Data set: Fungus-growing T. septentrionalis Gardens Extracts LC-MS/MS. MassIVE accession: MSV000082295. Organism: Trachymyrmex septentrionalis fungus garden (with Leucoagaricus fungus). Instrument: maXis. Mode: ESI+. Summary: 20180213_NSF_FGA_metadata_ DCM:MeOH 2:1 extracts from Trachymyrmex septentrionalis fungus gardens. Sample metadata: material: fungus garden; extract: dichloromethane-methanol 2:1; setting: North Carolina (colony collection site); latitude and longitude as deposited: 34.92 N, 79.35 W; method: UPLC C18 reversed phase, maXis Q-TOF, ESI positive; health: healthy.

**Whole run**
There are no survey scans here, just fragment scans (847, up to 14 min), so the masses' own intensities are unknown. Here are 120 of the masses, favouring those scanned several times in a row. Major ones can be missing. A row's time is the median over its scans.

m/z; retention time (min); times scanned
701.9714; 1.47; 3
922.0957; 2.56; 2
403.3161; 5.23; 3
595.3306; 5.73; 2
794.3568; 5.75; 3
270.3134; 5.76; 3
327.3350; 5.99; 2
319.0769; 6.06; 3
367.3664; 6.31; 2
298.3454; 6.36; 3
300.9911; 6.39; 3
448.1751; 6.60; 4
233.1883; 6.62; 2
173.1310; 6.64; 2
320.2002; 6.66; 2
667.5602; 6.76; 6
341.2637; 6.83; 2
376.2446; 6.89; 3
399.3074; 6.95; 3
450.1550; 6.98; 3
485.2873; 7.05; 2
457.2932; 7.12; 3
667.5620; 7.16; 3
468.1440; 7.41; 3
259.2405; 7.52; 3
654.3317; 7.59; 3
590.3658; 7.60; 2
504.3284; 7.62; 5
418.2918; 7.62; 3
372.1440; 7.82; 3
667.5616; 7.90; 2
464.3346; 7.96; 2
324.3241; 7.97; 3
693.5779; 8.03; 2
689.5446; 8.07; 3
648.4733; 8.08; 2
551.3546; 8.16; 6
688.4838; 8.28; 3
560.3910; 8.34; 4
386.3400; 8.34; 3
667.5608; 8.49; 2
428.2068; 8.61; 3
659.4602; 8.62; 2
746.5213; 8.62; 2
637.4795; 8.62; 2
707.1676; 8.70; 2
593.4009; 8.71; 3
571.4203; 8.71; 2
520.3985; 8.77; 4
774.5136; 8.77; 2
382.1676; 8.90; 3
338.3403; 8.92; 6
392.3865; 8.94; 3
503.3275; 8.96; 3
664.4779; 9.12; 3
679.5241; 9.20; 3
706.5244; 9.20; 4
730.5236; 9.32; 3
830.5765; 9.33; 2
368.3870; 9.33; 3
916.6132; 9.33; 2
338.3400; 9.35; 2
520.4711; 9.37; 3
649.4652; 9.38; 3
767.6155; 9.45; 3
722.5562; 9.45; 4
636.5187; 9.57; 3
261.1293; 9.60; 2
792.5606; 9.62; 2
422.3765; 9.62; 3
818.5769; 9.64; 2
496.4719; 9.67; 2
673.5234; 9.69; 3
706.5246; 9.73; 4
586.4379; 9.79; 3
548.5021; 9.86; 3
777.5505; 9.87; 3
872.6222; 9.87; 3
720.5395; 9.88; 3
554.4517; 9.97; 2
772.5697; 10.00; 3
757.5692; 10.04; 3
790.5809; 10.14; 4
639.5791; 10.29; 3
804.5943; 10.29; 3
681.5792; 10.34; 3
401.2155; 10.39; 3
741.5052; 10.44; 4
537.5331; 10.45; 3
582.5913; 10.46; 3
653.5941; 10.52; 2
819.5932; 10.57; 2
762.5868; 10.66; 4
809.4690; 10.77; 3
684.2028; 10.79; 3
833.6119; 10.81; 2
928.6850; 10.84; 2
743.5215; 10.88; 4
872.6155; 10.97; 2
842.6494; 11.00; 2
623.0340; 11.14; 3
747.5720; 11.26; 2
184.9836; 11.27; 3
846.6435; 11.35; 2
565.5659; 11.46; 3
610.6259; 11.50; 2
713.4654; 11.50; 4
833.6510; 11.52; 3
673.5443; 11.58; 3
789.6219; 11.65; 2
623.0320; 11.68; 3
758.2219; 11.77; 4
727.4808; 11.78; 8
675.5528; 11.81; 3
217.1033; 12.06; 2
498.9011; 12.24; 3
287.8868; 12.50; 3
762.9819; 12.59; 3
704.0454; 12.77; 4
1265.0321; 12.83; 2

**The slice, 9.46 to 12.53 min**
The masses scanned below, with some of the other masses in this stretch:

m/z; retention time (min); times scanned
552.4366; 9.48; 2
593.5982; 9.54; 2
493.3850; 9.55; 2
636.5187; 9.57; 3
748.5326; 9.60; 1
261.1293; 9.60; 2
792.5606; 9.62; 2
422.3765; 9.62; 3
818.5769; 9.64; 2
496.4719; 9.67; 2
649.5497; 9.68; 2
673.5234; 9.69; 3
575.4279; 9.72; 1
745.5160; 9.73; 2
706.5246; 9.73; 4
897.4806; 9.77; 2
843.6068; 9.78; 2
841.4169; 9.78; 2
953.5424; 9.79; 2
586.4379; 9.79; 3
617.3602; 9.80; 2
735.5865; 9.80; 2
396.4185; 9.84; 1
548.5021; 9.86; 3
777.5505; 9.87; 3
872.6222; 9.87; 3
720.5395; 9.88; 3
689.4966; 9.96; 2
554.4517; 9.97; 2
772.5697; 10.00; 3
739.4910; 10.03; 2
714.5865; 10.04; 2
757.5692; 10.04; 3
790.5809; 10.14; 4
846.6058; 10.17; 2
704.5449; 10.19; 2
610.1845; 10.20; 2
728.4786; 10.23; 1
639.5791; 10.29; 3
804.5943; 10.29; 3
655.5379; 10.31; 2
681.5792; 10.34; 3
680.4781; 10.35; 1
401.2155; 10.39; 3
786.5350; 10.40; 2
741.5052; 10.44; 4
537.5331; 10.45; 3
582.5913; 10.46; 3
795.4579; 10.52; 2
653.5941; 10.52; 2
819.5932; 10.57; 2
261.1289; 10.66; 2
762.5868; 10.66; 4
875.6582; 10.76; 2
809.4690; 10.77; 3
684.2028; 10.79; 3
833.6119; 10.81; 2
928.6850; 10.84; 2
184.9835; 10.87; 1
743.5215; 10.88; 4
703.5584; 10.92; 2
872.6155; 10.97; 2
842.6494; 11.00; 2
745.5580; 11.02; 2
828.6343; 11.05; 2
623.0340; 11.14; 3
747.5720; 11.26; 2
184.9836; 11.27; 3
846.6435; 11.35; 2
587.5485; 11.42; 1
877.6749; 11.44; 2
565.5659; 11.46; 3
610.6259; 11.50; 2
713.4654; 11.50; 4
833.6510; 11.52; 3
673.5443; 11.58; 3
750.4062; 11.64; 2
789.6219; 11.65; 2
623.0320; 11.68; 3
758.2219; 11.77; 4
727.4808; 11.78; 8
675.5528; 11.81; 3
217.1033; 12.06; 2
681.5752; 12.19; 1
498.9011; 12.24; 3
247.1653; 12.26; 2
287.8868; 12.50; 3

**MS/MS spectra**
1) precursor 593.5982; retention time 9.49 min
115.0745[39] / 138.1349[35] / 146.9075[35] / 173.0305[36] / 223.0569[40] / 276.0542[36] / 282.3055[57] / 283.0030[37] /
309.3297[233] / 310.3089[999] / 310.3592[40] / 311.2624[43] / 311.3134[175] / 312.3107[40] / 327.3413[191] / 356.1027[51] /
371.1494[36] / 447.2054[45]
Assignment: Ion formula probably C38H77N2O2+. This scan alone may not settle the call.
Peak formulas, by exact mass: 310.3089 C20H40NO+
Possible structures for C38H76N2O2 [M+H]+ (probability): CCCCCCCCCCCCCCCCCC(=O)NCCNC(=O)CCCCCCCCCCCCCCCCC 0.24 | CC(C)CCCCCCCCCCCCCCC(=O)NCCNC(=O)CCCCCCCCCCCCCCC(C)C 0.04 | none of these 0.72

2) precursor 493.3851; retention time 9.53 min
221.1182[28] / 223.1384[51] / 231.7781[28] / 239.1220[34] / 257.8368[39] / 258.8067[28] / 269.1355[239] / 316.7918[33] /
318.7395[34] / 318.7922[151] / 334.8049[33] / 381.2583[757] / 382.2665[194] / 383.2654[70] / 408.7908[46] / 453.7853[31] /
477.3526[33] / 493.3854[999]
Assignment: Ion formula probably C28H54NaO5+. This scan alone may not settle the call.

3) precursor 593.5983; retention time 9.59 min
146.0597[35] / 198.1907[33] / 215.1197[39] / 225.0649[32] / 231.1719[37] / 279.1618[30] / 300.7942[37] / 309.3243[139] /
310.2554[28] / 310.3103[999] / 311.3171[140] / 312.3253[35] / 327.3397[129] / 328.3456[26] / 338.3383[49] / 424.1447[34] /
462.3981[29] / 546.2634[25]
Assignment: [M+H]+ of C38H76N2O2; probably CCCCCCCCCCCCCCCCCC(=O)NCCNC(=O)CCCCCCCCCCCCCCCCC or a near isomer. Class: Fatty Acyls.
Peak formulas, by exact mass: 327.3397 C20H43N2O+ | 310.3103 C20H40NO+ | 309.3243 C20H41N2+

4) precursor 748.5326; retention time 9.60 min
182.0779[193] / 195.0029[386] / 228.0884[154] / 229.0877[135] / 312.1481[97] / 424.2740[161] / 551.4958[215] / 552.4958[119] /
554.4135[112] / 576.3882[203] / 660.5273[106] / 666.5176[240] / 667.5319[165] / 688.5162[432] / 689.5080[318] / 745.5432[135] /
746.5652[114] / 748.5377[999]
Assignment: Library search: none. No confident formula. Precursor loses C2H4O2 to 688.5162.

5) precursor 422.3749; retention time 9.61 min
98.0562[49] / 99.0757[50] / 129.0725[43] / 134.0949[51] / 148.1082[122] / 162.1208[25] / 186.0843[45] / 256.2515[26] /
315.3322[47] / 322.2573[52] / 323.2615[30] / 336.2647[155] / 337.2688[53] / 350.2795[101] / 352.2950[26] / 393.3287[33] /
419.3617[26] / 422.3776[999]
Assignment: Ion formula probably C30H48N+. This scan alone may not settle the call.

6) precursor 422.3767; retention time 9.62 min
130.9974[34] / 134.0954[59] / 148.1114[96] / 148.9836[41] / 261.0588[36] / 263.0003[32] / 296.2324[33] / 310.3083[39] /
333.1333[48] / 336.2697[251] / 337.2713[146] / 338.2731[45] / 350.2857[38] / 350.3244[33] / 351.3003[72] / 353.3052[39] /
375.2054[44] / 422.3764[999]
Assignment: Ion formula probably C30H48N+.

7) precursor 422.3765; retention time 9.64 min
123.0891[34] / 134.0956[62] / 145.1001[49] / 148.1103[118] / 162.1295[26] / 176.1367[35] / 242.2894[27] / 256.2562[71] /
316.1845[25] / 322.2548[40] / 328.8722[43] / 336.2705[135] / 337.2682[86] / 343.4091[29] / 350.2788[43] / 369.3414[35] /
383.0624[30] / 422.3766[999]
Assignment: Ion formula probably C30H48N+.

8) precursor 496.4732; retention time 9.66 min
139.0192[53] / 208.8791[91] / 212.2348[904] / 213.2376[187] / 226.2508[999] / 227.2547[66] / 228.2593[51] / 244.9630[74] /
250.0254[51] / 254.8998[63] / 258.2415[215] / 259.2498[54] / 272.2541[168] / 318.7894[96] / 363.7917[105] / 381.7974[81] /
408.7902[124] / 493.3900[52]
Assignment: Ion formula probably C31H62NO3+. Some main peaks are unassigned, so the spectrum may be mixed.

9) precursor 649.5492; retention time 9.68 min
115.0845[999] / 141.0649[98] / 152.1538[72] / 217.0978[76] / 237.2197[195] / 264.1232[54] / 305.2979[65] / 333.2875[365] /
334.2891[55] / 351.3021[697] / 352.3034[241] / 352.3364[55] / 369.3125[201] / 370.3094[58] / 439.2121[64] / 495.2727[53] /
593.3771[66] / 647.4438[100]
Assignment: Ion C39H73N2O5+, likely [M+H]+ of C39H72N2O5; structure open.
Peak formulas, by exact mass: 369.3125 C21H41N2O3+ | 264.1232 C14H18NO4+ | 237.2197 C16H29O+ | 217.0978 C12H13N2O2+ | 141.0649 C6H9N2O2+

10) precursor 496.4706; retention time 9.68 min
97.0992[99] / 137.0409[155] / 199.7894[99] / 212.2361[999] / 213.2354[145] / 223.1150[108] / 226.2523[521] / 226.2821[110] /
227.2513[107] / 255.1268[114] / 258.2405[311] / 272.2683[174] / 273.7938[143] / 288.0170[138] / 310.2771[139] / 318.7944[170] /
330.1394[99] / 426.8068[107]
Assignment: Ion formula probably C31H62NO3+.

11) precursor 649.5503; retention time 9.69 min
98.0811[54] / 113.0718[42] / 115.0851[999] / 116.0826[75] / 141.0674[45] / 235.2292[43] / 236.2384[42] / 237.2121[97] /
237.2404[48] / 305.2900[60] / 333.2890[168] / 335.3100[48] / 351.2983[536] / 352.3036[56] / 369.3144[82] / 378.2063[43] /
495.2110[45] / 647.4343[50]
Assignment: Ion C39H73N2O5+, likely [M+H]+ of C39H72N2O5; structure open.

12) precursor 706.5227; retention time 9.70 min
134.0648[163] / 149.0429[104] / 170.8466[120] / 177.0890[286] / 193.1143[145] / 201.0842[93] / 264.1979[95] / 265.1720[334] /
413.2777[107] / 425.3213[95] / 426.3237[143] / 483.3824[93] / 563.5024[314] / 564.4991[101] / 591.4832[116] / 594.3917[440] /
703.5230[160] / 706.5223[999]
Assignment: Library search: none. No confident formula.

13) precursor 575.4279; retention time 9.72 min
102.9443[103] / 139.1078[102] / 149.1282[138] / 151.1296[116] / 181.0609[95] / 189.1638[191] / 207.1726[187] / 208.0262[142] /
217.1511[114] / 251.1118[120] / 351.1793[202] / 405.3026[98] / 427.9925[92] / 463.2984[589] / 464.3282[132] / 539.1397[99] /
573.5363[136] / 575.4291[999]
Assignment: Ion formula probably C33H60NaO6+.

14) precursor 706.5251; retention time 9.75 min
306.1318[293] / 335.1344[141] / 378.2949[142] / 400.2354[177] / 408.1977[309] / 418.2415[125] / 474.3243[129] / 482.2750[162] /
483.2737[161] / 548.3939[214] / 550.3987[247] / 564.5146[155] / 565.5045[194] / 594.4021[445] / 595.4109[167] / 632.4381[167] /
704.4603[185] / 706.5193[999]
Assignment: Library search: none. No confident formula. Precursor loses C2H8NO4P to 565.5045.

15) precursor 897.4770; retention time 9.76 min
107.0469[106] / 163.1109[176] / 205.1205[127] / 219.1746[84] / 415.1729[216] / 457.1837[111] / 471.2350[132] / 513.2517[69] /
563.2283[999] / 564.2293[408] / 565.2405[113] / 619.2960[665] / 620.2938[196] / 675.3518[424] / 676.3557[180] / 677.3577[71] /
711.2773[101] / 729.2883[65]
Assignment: Ion formula probably C53H69O12+.
Peak formulas, by exact mass: 729.2883 C41H45O12+ (loss of C12H24) | 711.2773 C41H43O11+ (loss of C12H26O) | 675.3518 C40H51O9+ | 620.2938 C36H44O9+• | 565.2405 C32H37O9+ | 563.2283 C32H35O9+ | 513.2517 C29H37O8+ | 219.1746 C15H23O+ | 163.1109 C11H15O+
Possible structures for C53H68O12 [M+H]+ (probability): CC(C)(C)c1cc(CCC(=O)OCC(COC(=O)CCc2ccc(O)cc2)(COC(=O)CCc2ccc(O)cc2)COC(=O)CCc2cc(C(C)(C)C)c(O)c(C(C)(C)C)c2)ccc1O (in silico) 0.14 | none of these 0.86

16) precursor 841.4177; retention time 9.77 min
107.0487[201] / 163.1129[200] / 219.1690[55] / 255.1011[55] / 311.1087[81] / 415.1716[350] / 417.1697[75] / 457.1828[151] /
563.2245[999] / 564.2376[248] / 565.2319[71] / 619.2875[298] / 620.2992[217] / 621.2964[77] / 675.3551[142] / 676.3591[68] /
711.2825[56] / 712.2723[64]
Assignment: Tentatively CC(C)(C)c1cc(CCC(=O)OCC(COC(=O)CCc2ccc(O)cc2)(COC(=O)CCc2ccc(O)cc2)COC(=O)CCc2ccc(O)cc2)cc(C(C)(C)C)c1O (C49H60O12, [M+H]+).
Peak formulas, by exact mass: 711.2825 C41H43O11+ (loss of C8H18O) | 675.3551 C40H51O9+ (loss of C9H10O3) | 620.2992 C36H44O9+• | 619.2875 C36H43O9+ | 564.2376 C32H36O9+• | 563.2245 C32H35O9+ | 417.1697 C26H25O5+ | 415.1716 C30H23O2+ | 311.1087 C22H15O2+ | 255.1011 C16H15O3+ | 163.1129 C11H15O+ | 107.0487 C7H7O+
Possible structures for C49H60O12 [M+H]+ (probability): CC(C)(C)c1cc(CCC(=O)OCC(COC(=O)CCc2ccc(O)cc2)(COC(=O)CCc2ccc(O)cc2)COC(=O)CCc2ccc(O)cc2)cc(C(C)(C)C)c1O 0.61 | none of these 0.39

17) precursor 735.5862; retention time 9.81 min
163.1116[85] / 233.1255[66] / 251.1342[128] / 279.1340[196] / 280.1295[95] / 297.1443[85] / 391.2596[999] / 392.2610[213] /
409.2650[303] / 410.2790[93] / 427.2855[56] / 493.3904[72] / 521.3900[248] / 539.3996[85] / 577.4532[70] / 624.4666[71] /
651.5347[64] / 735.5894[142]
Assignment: Ion formula probably C43H79N2O7+.
Peak formulas, by exact mass: 735.5894 C43H79N2O7+ precursor | 493.3904 C30H53O5+ | 391.2596 C22H35N2O4+ | 297.1443 C14H21N2O5+ | 279.1340 C14H19N2O4+ | 163.1116 C11H15O+

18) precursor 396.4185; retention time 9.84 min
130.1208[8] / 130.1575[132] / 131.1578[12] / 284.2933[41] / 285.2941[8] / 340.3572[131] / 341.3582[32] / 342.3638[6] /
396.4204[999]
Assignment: Ion formula probably C26H54NO+. This scan alone may not settle the call.
Peak formulas, by exact mass: 396.4204 C26H54NO+ precursor | 340.3572 C22H46NO+ (loss of C4H8) | 284.2933 C18H38NO+ (loss of C8H16)
Possible structures for C26H53NO [M+H]+ (probability): N,N-dibutyloctadecanamide, CCCCCCCCCCCCCCCCCC(=O)N(CCCC)CCCC 0.30 | N,N-bis(2-methylpropyl)octadecanamide, CCCCCCCCCCCCCCCCCC(=O)N(CC(C)C)CC(C)C 0.05 | none of these 0.65

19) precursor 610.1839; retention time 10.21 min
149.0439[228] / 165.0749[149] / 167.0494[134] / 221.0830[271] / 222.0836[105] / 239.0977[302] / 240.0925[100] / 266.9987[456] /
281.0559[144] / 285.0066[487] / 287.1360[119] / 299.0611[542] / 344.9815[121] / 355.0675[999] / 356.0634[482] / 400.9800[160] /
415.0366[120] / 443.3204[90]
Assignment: Reads as siloxane background ion. This scan alone may not settle the call.

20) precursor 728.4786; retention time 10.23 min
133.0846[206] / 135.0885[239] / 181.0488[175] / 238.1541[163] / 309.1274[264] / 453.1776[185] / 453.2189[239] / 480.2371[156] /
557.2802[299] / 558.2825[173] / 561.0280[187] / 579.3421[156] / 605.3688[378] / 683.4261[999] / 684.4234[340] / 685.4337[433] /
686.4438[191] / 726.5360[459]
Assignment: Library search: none. No confident formula. Precursor loses C2H7N to 683.4261.

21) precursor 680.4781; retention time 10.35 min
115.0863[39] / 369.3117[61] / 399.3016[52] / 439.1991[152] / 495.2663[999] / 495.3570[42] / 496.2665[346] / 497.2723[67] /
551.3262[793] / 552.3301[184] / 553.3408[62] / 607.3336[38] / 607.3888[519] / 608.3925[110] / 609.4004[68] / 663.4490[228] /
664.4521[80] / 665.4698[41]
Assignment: Likely Tris(2,4-di-tert-butylphenyl)phosphate, CC(C)(C)c1ccc(OP(=O)(Oc2ccc(C(C)(C)C)cc2C(C)(C)C)Oc2ccc(C(C)(C)C)cc2C(C)(C)C)c(C(C)(C)C)c1 (C42H63O4P, [M+NH4]+). Class: Organic phosphoric acids and derivatives.
Peak formulas, by exact mass: 663.4490 C42H64O4P+ (loss of NH3) | 607.3888 C38H56O4P+ (loss of C4H11N) | 553.3408 C34H50O4P+ (loss of C8H17N) | 551.3262 C34H48O4P+ (loss of C8H19N) | 495.3570 C29H52O4P+ (loss of C13H15N) | 495.2663 C30H40O4P+ (loss of C12H27N) | 399.3016 C23H44O3P+
Possible structures for C42H63O4P [M+NH4]+ (probability): Tris(2,4-di-tert-butylphenyl)phosphate, CC(C)(C)c1ccc(OP(=O)(Oc2ccc(C(C)(C)C)cc2C(C)(C)C)Oc2ccc(C(C)(C)C)cc2C(C)(C)C)c(C(C)(C)C)c1 0.79 | none of these 0.21

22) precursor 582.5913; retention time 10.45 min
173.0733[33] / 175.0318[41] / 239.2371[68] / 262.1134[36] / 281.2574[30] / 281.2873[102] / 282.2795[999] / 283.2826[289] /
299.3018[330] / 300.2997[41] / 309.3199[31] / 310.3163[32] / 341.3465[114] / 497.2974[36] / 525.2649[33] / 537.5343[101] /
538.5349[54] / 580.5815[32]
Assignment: Ion formula probably C36H76N3O2+. This scan alone may not settle the call.
Peak formulas, by exact mass: 538.5349 C33H68N3O2+ (loss of C3H8) | 537.5343 C34H69N2O2+ (loss of C2H7N) | 300.2997 C17H38N3O+ | 282.2795 C18H36NO+ | 239.2371 C16H31O+
Possible structures for C36H72N2O2 [M+NH4]+ (probability): N-[2-(hexadecanoylamino)ethyl]octadecanamide, CCCCCCCCCCCCCCCCCC(=O)NCCNC(=O)CCCCCCCCCCCCCCC 0.30 | none of these 0.70

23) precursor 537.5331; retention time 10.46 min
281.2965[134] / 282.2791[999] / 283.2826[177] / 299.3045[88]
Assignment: Tentatively N-[2-(hexadecanoylamino)ethyl]hexadecanamide, CCCCCCCCCCCCCCCC(=O)NCCNC(=O)CCCCCCCCCCCCCCC or a related isomer (C34H68N2O2, [M+H]+).
Peak formulas, by exact mass: 299.3045 C18H39N2O+ | 282.2791 C18H36NO+ | 281.2965 C18H37N2+

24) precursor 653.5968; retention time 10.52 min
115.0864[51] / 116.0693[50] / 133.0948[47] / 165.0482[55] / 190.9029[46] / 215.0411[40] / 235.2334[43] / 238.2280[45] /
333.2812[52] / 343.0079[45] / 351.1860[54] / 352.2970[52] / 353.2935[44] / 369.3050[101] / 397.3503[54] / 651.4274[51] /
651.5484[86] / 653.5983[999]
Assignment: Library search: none. No confident formula. By mass alone: 115.0864 C5H11N2O+.

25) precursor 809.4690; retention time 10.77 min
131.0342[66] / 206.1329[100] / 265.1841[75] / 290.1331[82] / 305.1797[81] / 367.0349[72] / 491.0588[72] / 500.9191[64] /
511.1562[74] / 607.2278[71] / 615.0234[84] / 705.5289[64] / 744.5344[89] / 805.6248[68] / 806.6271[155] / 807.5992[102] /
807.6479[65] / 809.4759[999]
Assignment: Ion formula probably C42H75KO10P+. This ion alone may not settle the call.

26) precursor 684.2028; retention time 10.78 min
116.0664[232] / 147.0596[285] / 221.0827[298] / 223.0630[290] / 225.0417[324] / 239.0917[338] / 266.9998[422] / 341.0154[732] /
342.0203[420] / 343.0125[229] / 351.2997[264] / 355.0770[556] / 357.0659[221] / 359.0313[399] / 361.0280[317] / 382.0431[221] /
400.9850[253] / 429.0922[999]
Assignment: Reads as siloxane background ion. This scan alone may not settle the call.

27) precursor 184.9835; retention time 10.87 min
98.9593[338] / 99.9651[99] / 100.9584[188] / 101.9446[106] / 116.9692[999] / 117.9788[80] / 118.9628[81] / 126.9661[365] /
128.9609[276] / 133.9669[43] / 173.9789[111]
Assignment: Reads as inorganic or metal-containing ion.

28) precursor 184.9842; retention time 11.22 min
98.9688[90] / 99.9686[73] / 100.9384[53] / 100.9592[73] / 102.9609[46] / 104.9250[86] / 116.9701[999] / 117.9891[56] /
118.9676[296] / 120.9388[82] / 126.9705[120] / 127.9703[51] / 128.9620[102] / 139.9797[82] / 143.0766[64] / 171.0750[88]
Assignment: Reads as inorganic or metal-containing ion.

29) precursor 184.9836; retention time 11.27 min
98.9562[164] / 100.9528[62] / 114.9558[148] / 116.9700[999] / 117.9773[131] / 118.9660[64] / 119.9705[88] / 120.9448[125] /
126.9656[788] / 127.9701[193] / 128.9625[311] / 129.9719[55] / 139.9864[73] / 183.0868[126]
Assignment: Reads as inorganic or metal-containing ion.

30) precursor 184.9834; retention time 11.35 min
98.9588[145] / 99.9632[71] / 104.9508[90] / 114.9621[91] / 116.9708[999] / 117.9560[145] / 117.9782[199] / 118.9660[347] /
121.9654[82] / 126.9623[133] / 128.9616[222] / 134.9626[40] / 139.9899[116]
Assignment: Reads as inorganic or metal-containing ion.

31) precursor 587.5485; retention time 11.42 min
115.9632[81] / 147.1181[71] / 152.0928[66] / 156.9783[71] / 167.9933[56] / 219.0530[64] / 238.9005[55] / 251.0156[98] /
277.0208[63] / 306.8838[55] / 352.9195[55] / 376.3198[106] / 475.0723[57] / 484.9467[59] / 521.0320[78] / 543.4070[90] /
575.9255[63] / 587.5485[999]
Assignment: Ion formula probably C36H72N2NaO2+. This ion alone may not settle the call.

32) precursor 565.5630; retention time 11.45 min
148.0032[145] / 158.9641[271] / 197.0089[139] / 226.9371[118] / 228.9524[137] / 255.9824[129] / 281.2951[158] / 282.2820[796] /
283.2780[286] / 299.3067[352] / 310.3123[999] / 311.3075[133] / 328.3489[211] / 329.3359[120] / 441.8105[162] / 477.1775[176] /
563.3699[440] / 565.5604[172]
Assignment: Ion formula C36H73N2O2+; adduct and structure open. This scan alone may not settle the call. Some main peaks are unassigned, so the spectrum may be mixed.

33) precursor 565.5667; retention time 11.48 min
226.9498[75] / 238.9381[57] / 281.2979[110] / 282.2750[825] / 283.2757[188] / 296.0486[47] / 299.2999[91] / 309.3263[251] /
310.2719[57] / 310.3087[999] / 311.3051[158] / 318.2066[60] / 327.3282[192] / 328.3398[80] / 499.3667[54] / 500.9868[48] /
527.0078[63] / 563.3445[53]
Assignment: Tentatively N-[2-(hexadecanoylamino)ethyl]octadecanamide, CCCCCCCCCCCCCCCCCC(=O)NCCNC(=O)CCCCCCCCCCCCCCC or a related isomer (C36H72N2O2, [M+H]+). This scan alone may not settle the call.
Peak formulas, by exact mass: 327.3282 C21H43O2+ | 311.3051 C19H39N2O+ | 310.3087 C20H40NO+ | 310.2719 C19H36NO2+ | 309.3263 C20H41N2+

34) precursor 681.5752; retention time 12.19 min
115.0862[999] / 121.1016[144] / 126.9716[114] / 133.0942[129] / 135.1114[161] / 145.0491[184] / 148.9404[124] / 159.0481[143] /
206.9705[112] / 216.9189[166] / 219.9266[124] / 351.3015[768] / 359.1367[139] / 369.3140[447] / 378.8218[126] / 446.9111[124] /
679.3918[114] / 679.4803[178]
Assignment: Ion formula probably C40H77N2O6+.
Peak formulas, by exact mass: 351.3015 C21H39N2O2+ | 145.0491 C6H9O4+ | 121.1016 C9H13+ | 115.0862 C5H11N2O+
Possible structures for C40H76N2O6 [M+H]+ (probability): CCCCCCCCCCCCCC(CC(=O)NC(CCCN)C(=O)O)OC(=O)C(O)CCCCCCCCC1CC1CCCCCC 0.20 | CCCCCCCCCCCCCC(CC(=O)NC(CCCN)C(=O)O)OC(=O)CC(O)CCCCCCCC1CC1CCCCCC 0.15 | none of these 0.65

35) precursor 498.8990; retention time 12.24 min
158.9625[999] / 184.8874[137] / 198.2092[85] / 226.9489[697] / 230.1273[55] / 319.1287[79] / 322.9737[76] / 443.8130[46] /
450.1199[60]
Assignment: Reads as salt cluster ion.

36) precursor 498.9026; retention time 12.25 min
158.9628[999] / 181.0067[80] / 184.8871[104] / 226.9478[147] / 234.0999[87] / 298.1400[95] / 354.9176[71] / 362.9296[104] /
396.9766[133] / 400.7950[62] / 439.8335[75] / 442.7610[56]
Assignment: Reads as salt cluster ion. This scan alone may not settle the call.

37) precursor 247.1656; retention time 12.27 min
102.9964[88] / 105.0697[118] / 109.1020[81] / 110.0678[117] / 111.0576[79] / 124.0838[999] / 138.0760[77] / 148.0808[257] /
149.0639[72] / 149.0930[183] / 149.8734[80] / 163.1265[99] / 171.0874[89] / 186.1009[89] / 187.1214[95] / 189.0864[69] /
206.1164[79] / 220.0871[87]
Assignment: Ion formula C12H19N6+; adduct and structure open. This scan alone may not settle the call. Some main peaks are unassigned, so the spectrum may be mixed.

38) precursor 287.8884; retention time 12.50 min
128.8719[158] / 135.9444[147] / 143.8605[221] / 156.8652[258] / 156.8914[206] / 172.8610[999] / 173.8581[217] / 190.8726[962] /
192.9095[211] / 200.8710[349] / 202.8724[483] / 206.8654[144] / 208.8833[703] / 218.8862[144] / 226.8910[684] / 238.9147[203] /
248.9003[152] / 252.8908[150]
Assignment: Ion formula probably C4H5Cl2KNO5S+. This scan alone may not settle the call. Some main peaks are unassigned, so the spectrum may be mixed.

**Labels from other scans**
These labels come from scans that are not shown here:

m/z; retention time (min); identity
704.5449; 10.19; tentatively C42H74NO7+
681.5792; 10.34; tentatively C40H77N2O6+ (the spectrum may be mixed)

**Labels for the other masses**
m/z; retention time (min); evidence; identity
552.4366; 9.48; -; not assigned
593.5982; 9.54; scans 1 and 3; likely CCCCCCCCCCCCCCCCCC(=O)NCCNC(=O)CCCCCCCCCCCCCCCCC or an isomer, C38H76N2O2 [M+H]+, usually a lab contaminant
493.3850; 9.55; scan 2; tentatively C28H54NaO5+
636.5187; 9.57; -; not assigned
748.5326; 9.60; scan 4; not assigned
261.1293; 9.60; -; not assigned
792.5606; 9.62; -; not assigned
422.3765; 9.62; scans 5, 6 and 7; tentatively C30H48N+
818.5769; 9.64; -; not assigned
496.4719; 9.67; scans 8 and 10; tentatively C31H62NO3+ (the spectrum may be mixed)
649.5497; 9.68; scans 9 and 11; probably C39H72N2O5 [M+H]+
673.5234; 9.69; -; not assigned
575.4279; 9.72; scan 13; tentatively C33H60NaO6+
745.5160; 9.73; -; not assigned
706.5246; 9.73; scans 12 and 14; not assigned
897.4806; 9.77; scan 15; tentatively C53H69O12+
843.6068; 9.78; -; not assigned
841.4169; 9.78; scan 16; tentatively CC(C)(C)c1cc(CCC(=O)OCC(COC(=O)CCc2ccc(O)cc2)(COC(=O)CCc2ccc(O)cc2)COC(=O)CCc2ccc(O)cc2)cc(C(C)(C)C)c1O, C49H60O12 [M+H]+, usually a lab contaminant
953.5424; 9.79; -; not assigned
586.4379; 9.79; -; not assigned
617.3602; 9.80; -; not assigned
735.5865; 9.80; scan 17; tentatively C43H79N2O7+
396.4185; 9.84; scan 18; tentatively C26H54NO+
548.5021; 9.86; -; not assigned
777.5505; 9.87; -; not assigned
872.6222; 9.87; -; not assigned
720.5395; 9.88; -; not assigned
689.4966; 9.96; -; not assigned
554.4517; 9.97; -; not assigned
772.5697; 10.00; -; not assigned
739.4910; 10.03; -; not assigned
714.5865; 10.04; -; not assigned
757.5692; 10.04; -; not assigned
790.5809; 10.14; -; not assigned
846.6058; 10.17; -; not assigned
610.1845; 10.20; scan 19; probably a siloxane background ion
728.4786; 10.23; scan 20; not assigned
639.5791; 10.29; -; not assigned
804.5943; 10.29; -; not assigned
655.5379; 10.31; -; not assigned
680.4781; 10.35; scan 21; likely Tris(2,4-di-tert-butylphenyl)phosphate, C42H63O4P [M+NH4]+, usually a lab contaminant
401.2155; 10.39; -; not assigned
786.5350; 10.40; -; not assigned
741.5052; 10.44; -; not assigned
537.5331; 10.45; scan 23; tentatively N-[2-(hexadecanoylamino)ethyl]hexadecanamide or an isomer, C34H68N2O2 [M+H]+, usually a lab contaminant
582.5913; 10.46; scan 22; tentatively C36H76N3O2+
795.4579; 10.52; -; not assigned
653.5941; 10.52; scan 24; not assigned
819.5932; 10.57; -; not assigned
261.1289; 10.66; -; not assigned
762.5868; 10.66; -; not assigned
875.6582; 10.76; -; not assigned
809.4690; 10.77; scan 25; tentatively C42H75KO10P+
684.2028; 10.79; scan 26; probably a siloxane background ion
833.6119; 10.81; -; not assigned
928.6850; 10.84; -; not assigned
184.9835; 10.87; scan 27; probably an inorganic or metal-containing ion
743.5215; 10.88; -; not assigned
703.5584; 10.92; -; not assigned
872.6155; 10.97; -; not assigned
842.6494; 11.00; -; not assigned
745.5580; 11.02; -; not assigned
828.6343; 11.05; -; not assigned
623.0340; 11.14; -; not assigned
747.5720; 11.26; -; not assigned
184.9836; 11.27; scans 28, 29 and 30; probably an inorganic or metal-containing ion
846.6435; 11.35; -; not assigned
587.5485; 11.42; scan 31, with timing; probably [M+Na]+ of the molecule that gives 565.5659 (tentatively N-[2-(hexadecanoylamino)ethyl]octadecanamide or an isomer), usually a lab contaminant
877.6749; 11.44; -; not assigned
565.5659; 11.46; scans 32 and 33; tentatively N-[2-(hexadecanoylamino)ethyl]octadecanamide or an isomer, C36H72N2O2 [M+H]+, usually a lab contaminant
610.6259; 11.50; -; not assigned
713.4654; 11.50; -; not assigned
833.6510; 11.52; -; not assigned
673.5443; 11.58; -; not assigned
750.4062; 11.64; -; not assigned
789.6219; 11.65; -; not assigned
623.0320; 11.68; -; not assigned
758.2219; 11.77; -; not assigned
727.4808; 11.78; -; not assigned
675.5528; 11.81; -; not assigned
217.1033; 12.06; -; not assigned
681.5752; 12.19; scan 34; tentatively C40H77N2O6+
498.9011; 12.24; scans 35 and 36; probably a salt cluster ion
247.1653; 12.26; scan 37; probably C12H19N6+ (the spectrum may be mixed)
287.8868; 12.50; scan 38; tentatively C4H5Cl2KNO5S+ (the spectrum may be mixed)

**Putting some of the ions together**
- At 11.46 min, 2 masses probably come from one molecule, tentatively N-[2-(hexadecanoylamino)ethyl]octadecanamide or an isomer (C36H72N2O2), usually a lab contaminant: 565.5659 [M+H]+ and 587.5485 [M+Na]+.